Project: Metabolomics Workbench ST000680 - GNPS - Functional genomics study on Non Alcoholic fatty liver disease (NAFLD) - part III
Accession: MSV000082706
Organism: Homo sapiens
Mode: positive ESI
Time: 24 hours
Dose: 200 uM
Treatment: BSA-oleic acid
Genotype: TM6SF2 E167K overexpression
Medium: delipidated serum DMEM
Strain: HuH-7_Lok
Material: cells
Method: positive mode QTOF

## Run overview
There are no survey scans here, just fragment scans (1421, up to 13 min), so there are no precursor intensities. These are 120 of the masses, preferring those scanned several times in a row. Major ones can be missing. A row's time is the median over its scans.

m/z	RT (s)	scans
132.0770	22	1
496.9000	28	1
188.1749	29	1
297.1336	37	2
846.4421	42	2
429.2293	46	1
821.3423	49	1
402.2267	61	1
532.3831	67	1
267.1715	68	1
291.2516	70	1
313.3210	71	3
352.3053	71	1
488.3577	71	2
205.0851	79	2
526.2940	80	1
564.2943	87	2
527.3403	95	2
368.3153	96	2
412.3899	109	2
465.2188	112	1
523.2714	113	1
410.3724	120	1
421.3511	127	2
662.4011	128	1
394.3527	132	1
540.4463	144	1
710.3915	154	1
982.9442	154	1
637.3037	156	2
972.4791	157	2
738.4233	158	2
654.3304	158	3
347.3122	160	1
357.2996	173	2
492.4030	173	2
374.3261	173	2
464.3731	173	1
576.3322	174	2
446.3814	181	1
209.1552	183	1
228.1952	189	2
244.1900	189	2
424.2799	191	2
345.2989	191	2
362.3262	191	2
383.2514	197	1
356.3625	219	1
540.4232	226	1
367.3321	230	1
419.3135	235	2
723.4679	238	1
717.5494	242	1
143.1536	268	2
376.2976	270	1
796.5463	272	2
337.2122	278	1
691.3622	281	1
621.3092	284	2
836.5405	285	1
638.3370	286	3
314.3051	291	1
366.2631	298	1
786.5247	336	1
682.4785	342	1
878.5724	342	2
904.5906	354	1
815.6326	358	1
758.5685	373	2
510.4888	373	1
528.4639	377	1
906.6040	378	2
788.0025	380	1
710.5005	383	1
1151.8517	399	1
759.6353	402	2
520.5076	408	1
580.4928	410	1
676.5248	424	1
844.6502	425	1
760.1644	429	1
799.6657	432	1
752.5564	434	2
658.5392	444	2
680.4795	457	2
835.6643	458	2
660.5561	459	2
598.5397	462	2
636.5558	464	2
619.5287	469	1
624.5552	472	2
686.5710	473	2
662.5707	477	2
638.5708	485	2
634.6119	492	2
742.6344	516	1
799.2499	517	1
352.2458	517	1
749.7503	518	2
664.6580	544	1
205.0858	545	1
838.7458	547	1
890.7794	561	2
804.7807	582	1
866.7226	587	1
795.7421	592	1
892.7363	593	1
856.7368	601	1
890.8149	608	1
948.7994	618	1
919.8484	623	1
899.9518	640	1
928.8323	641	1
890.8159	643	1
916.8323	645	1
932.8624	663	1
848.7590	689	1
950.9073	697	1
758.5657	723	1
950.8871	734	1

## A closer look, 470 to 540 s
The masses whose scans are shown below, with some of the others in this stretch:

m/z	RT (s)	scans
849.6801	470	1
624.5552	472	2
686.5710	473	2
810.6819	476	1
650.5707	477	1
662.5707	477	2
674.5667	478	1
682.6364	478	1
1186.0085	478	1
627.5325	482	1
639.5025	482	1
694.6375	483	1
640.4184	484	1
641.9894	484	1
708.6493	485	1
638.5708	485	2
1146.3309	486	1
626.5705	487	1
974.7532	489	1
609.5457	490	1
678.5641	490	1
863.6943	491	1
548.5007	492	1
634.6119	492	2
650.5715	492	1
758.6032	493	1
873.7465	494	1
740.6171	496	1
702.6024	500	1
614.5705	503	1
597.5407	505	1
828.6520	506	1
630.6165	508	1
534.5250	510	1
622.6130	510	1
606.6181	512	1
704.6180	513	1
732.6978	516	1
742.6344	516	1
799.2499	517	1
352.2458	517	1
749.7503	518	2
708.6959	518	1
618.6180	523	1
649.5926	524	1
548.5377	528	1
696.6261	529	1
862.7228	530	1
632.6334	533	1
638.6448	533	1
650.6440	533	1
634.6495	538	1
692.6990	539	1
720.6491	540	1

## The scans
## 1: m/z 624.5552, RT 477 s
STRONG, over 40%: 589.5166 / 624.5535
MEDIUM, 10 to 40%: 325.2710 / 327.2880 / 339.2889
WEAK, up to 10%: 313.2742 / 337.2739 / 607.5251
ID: [M+NH4]+ of DG 35:2, C38H70O5 (rule-based lipid annotation). Sum composition; the individual chains are not resolved.
Fragment ions: m/z 313.2742 C19H37O3+; m/z 327.2880 C20H39O3+; m/z 337.2739 C21H37O3+; m/z 339.2889 C21H39O3+; m/z 589.5166 C38H69O4+ loss of H2O + NH3; m/z 607.5251 C38H71O5+ loss of NH3; m/z 624.5535 C38H74NO5+ precursor

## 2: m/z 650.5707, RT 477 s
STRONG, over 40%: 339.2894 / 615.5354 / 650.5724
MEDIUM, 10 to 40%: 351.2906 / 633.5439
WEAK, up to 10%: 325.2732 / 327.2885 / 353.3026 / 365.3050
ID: Fragments are those of a diacylglycerol. Mass fits DG 18:1_19:2, C40H72O5, as [M+NH4]+. Double-bond positions are not determined.
Fragment ions: m/z 325.2732 C20H37O3+; m/z 339.2894 C21H39O3+; m/z 351.2906 C22H39O3+; m/z 365.3050 C23H41O3+; m/z 615.5354 C40H71O4+ loss of H2O + NH3; m/z 633.5439 C40H73O5+ loss of NH3; m/z 650.5724 C40H76NO5+ precursor

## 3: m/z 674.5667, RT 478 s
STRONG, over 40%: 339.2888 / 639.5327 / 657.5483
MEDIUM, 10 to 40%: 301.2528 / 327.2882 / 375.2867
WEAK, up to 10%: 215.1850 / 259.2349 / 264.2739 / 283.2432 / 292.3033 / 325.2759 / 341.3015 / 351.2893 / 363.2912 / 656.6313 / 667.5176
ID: Ion C42H76NO5+, likely [M+NH4]+ of C42H72O5; structure open. Likely class: Glycerolipids.
Fragment ions: m/z 283.2432 C21H31+; m/z 301.2528 C21H33O+; m/z 327.2882 C20H39O3+; m/z 339.2888 C21H39O3+; m/z 375.2867 C24H39O3+; m/z 639.5327 C42H71O4+ loss of H2O + NH3; m/z 657.5483 C42H73O5+ loss of NH3

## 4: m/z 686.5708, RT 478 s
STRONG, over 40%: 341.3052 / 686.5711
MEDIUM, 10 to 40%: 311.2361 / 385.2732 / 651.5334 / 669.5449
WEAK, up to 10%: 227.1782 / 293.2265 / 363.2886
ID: The fragments point to diacylglycerol: DG 18:0_22:6, C43H72O5, [M+NH4]+.
Fragment ions: m/z 293.2265 C22H29+; m/z 311.2361 C22H31O+; m/z 341.3052 C21H41O3+; m/z 385.2732 C25H37O3+; m/z 651.5334 C43H71O4+ loss of H2O + NH3; m/z 669.5449 C43H73O5+ loss of NH3; m/z 686.5711 C43H76NO5+ precursor

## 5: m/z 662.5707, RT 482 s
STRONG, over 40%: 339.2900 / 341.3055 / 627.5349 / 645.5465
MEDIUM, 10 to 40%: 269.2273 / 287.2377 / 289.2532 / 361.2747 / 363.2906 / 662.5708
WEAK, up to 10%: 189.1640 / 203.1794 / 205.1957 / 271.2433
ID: diacylglycerol; DG 38:4; C41H72O5; [M+NH4]+.
Fragment ions: m/z 203.1794 C15H23+; m/z 269.2273 C20H29+; m/z 271.2433 C20H31+; m/z 287.2377 C20H31O+; m/z 289.2532 C20H33O+; m/z 339.2900 C21H39O3+; m/z 341.3055 C21H41O3+; m/z 361.2747 C23H37O3+; m/z 363.2906 C23H39O3+; m/z 627.5349 C41H71O4+ loss of H2O + NH3; m/z 645.5465 C41H73O5+ loss of NH3; m/z 662.5708 C41H76NO5+ precursor

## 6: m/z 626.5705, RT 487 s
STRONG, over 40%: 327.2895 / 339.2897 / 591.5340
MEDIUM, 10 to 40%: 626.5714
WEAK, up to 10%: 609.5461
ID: Lipid: DG 17:0_18:1 (C38H72O5, [M+NH4]+).
Fragment ions: m/z 327.2895 C20H39O3+; m/z 339.2897 C21H39O3+; m/z 591.5340 C38H71O4+ loss of H2O + NH3; m/z 609.5461 C38H73O5+ loss of NH3; m/z 626.5714 C38H76NO5+ precursor

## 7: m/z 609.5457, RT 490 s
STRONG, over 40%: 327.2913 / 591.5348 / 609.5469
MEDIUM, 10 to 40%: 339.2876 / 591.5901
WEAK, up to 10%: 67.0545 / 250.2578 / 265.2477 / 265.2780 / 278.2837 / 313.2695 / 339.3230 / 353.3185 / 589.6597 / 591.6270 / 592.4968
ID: Elutes with scan 6, and together they fit one molecule, C38H72O5, as [M+NH4]+ there and [M+H]+ here. The ion is then C38H73O5+.
Fragment ions: m/z 327.2913 C20H39O3+; m/z 339.2876 C21H39O3+; m/z 591.5348 C38H71O4+ loss of H2O; m/z 609.5469 C38H73O5+ precursor

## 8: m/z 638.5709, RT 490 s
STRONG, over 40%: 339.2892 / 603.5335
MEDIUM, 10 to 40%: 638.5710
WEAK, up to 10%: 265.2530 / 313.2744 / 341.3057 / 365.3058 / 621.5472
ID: Level 3: DG 18:1_18:1 | C39H72O5 | [M+NH4]+. Chain lengths come from the fragments; sn-positions and double-bond positions are open.
Fragment ions: m/z 313.2744 C19H37O3+; m/z 339.2892 C21H39O3+; m/z 603.5335 C39H71O4+ loss of H2O + NH3; m/z 621.5472 C39H73O5+ loss of NH3; m/z 638.5710 C39H76NO5+ precursor

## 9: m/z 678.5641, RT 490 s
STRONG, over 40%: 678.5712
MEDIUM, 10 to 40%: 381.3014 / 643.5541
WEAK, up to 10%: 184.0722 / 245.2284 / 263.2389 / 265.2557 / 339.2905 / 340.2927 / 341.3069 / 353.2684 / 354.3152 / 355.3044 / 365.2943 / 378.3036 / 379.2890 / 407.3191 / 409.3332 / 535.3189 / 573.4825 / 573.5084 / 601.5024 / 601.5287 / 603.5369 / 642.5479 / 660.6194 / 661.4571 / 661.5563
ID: Best ion formula, uncertain: C41H76NO6+.
Fragment ions: m/z 339.2905 C21H39O3+; m/z 353.2684 C21H37O4+; m/z 381.3014 C23H41O4+; m/z 409.3332 C25H45O4+; m/z 573.5084 C34H69O6+; m/z 603.5369 C39H71O4+ loss of C2H5NO2; m/z 642.5479 C41H72NO4+ loss of 2 H2O; m/z 643.5541 C41H73NO4+•; m/z 678.5712 C41H76NO6+ precursor

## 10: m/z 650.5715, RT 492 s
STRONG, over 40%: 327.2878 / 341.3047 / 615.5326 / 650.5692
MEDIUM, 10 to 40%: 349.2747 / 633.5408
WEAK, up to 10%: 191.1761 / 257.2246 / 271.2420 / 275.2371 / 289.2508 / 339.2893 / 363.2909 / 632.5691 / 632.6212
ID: Level 3: DG 37:3 | C40H72O5 | [M+NH4]+.
Fragment ions: m/z 257.2246 C19H29+; m/z 271.2420 C20H31+; m/z 275.2371 C19H31O+; m/z 289.2508 C20H33O+; m/z 327.2878 C20H39O3+; m/z 341.3047 C21H41O3+; m/z 349.2747 C22H37O3+; m/z 363.2909 C23H39O3+; m/z 615.5326 C40H71O4+ loss of H2O + NH3; m/z 633.5408 C40H73O5+ loss of NH3; m/z 650.5692 C40H76NO5+ precursor

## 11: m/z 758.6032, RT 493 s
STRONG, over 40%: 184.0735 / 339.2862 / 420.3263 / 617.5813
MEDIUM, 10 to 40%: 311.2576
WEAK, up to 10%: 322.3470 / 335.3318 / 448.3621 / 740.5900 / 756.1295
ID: Ion formula C43H85NO7P+; adduct and structure open. Likely class: Glycerophospholipids.
Fragment ions: m/z 184.0735 C5H15NO4P+; m/z 311.2576 C19H35O3+; m/z 322.3470 C22H44N+; m/z 335.3318 C23H43O+; m/z 420.3263 C22H47NO4P+; m/z 740.5900 C43H83NO6P+ loss of H2O

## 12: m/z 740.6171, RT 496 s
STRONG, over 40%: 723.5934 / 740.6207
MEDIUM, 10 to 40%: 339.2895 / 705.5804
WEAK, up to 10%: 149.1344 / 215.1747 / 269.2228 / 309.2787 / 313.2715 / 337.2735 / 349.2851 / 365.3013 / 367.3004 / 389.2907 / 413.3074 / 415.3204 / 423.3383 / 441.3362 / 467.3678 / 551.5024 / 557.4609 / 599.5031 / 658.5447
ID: Level 3: DG 18:1_26:6 | C47H78O5 | [M+NH4]+.
Fragment ions: m/z 339.2895 C21H39O3+; m/z 367.3004 C26H39O+; m/z 441.3362 C29H45O3+; m/z 599.5031 C39H67O4+; m/z 705.5804 C47H77O4+ loss of H2O + NH3; m/z 723.5934 C47H79O5+ loss of NH3; m/z 740.6207 C47H82NO5+ precursor

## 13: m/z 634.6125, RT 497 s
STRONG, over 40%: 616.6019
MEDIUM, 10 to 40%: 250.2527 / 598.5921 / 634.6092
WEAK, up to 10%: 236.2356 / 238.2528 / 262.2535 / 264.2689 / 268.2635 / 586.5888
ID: Ion C41H80NO3+, likely [M+H]+ of C41H79NO3; structure open.
Fragment ions: m/z 250.2527 C17H32N+; m/z 268.2635 C17H34NO+; m/z 598.5921 C41H76NO+ loss of 2 H2O; m/z 616.6019 C41H78NO2+ loss of H2O; m/z 634.6092 C41H80NO3+ precursor

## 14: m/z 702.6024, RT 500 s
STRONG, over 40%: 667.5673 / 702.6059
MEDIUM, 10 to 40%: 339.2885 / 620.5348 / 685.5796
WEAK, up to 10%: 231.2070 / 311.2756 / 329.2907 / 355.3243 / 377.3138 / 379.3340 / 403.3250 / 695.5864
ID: Best ion formula, uncertain: C44H80NO5+.
Fragment ions: m/z 339.2885 C21H39O3+; m/z 620.5348 C39H72O5+•; m/z 667.5673 C44H75O4+ loss of H2O + NH3; m/z 685.5796 C44H77O5+ loss of NH3; m/z 702.6059 C44H80NO5+ precursor

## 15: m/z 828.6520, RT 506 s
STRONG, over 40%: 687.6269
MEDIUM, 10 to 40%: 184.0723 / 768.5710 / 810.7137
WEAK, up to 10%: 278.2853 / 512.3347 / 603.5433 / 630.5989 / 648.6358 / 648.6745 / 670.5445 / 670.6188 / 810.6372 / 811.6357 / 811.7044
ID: Ion formula C47H91NO8P+; adduct and structure open. Likely class: Glycerophospholipids.
Fragment ions: m/z 184.0723 C5H15NO4P+; m/z 512.3347 C24H51NO8P+; m/z 687.6269 C45H83O4+; m/z 768.5710 C44H81O8P+•

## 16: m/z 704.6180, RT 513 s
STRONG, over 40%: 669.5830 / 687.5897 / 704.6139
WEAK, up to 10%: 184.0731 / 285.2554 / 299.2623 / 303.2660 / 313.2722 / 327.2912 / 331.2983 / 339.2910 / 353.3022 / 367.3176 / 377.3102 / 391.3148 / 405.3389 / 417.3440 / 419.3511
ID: Ion C44H82NO5+, likely [M+NH4]+ of C44H78O5; structure open. Likely class: Glycerolipids.
Fragment ions: m/z 339.2910 C21H39O3+; m/z 669.5830 C44H77O4+ loss of H2O + NH3; m/z 687.5897 C44H79O5+ loss of NH3; m/z 704.6139 C44H82NO5+ precursor

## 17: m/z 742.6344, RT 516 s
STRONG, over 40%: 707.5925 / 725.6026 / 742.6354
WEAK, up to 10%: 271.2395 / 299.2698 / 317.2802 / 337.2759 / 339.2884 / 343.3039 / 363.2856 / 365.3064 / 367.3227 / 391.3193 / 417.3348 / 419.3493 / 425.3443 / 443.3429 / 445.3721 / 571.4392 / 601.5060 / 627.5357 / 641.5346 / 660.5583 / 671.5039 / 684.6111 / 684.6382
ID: Best ion formula, uncertain: C47H84NO5+.
Fragment ions: m/z 339.2884 C21H39O3+; m/z 365.3064 C23H41O3+; m/z 391.3193 C25H43O3+; m/z 417.3348 C27H45O3+; m/z 419.3493 C27H47O3+; m/z 601.5060 C38H67NO4+•; m/z 627.5357 C41H71O4+; m/z 707.5925 C47H79O4+ loss of H2O + NH3; m/z 725.6026 C47H81O5+ loss of NH3; m/z 742.6354 C47H84NO5+ precursor

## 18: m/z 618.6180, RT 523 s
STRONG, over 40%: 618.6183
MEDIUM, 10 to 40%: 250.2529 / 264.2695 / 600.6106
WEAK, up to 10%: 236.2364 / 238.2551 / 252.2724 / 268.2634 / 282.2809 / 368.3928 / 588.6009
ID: Level 3: Cer 41:1;O2 | C41H81NO3 | [M+H-H2O]+. Only the total of carbons and double bonds is known.
Fragment ions: m/z 236.2364 C16H30N+; m/z 250.2529 C17H32N+; m/z 264.2695 C18H34N+; m/z 268.2634 C17H34NO+; m/z 600.6106 C41H78NO+ loss of H2O; m/z 618.6183 C41H80NO2+ precursor

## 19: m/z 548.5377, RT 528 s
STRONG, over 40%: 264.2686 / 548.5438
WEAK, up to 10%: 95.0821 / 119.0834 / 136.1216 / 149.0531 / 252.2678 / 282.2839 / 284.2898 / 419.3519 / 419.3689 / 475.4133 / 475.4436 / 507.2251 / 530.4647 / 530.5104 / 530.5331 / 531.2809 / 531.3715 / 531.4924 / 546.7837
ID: Level 3: Cer 18:1;O2/18:0 | C36H71NO3 | [M+H-H2O]+.
Fragment ions: m/z 252.2678 C17H34N+; m/z 264.2686 C18H34N+; m/z 548.5438 C36H70NO2+ precursor

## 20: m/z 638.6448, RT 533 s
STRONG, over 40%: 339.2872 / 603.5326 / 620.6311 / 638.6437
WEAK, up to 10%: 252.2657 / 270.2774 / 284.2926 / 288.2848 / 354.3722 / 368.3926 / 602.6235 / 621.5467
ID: Ion C41H84NO3+, likely [M+H]+ of C41H83NO3; structure open. Likely class: Sphingolipids.
Fragment ions: m/z 270.2774 C17H36NO+; m/z 339.2872 C21H39O3+; m/z 602.6235 C41H80NO+ loss of 2 H2O; m/z 620.6311 C41H82NO2+ loss of H2O; m/z 638.6437 C41H84NO3+ precursor

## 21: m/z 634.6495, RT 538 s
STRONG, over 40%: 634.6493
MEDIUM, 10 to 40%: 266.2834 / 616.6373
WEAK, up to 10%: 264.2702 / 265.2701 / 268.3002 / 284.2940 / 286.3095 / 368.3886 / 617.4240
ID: Ion formula C42H84NO2+; adduct and structure open.
Fragment ions: m/z 266.2834 C18H36N+; m/z 268.3002 C18H38N+; m/z 284.2940 C18H38NO+; m/z 368.3886 C24H50NO+; m/z 616.6373 C42H82NO+ loss of H2O

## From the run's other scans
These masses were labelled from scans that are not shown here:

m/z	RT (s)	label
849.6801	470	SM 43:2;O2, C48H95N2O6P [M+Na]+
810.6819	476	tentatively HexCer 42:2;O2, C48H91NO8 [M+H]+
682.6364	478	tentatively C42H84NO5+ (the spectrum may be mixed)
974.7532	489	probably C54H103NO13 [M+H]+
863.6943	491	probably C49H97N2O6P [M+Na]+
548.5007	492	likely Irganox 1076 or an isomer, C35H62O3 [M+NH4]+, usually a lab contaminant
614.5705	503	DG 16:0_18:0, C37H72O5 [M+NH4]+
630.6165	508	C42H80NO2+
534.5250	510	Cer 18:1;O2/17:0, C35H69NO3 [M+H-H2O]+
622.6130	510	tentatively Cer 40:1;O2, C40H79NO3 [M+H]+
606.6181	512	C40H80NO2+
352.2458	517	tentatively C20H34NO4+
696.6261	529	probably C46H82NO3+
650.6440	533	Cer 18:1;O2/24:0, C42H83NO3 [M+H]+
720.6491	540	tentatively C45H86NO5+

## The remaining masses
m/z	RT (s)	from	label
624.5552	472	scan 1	DG 35:2, C38H70O5 [M+NH4]+
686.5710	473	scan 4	DG 18:0_22:6, C43H72O5 [M+NH4]+
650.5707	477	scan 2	DG 18:1_19:2, C40H72O5 [M+NH4]+
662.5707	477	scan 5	DG 38:4, C41H72O5 [M+NH4]+
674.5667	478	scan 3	probably C42H72O5 [M+NH4]+
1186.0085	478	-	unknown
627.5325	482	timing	probably [M+H-H2O]+ of the molecule that gives 662.5707 (DG 38:4)
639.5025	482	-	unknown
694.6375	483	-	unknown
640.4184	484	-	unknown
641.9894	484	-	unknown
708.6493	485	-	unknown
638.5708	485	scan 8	DG 18:1_18:1, C39H72O5 [M+NH4]+
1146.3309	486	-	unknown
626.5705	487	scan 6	DG 17:0_18:1, C38H72O5 [M+NH4]+
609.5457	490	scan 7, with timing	probably [M+H]+ of the molecule that gives 626.5705 (DG 17:0_18:1)
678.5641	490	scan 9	tentatively C41H76NO6+
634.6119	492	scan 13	probably C41H79NO3 [M+H]+
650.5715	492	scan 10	DG 37:3, C40H72O5 [M+NH4]+
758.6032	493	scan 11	C43H85NO7P+
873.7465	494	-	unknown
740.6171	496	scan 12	DG 18:1_26:6, C47H78O5 [M+NH4]+
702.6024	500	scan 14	tentatively C44H80NO5+
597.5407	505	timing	probably [M+H]+ of the molecule that gives 614.5705 (DG 16:0_18:0)
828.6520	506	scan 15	C47H91NO8P+
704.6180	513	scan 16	probably C44H78O5 [M+NH4]+
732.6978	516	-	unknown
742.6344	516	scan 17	tentatively C47H84NO5+
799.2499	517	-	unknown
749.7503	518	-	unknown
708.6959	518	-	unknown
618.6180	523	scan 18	Cer 41:1;O2, C41H81NO3 [M+H-H2O]+
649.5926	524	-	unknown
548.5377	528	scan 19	Cer 18:1;O2/18:0, C36H71NO3 [M+H-H2O]+
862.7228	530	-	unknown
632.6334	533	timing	probably [M+H-H2O]+ of the molecule that gives 650.6440 (Cer 18:1;O2/24:0)
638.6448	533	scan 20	probably C41H83NO3 [M+H]+
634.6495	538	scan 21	C42H84NO2+
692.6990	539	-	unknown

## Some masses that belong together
- At 477 s, 2 masses probably come from one molecule, DG 38:4 (C41H72O5): 662.5707 [M+NH4]+ and 627.5325 [M+H-H2O]+.
- At 487 s, 2 masses probably come from one molecule, DG 17:0_18:1 (C38H72O5): 626.5705 [M+NH4]+ and 609.5457 [M+H]+.
- At 503 s, 2 masses probably come from one molecule, DG 16:0_18:0 (C37H72O5): 614.5705 [M+NH4]+ and 597.5407 [M+H]+.
- At 533 s, 2 masses probably come from one molecule, Cer 18:1;O2/24:0 (C42H83NO3): 650.6440 [M+H]+ and 632.6334 [M+H-H2O]+.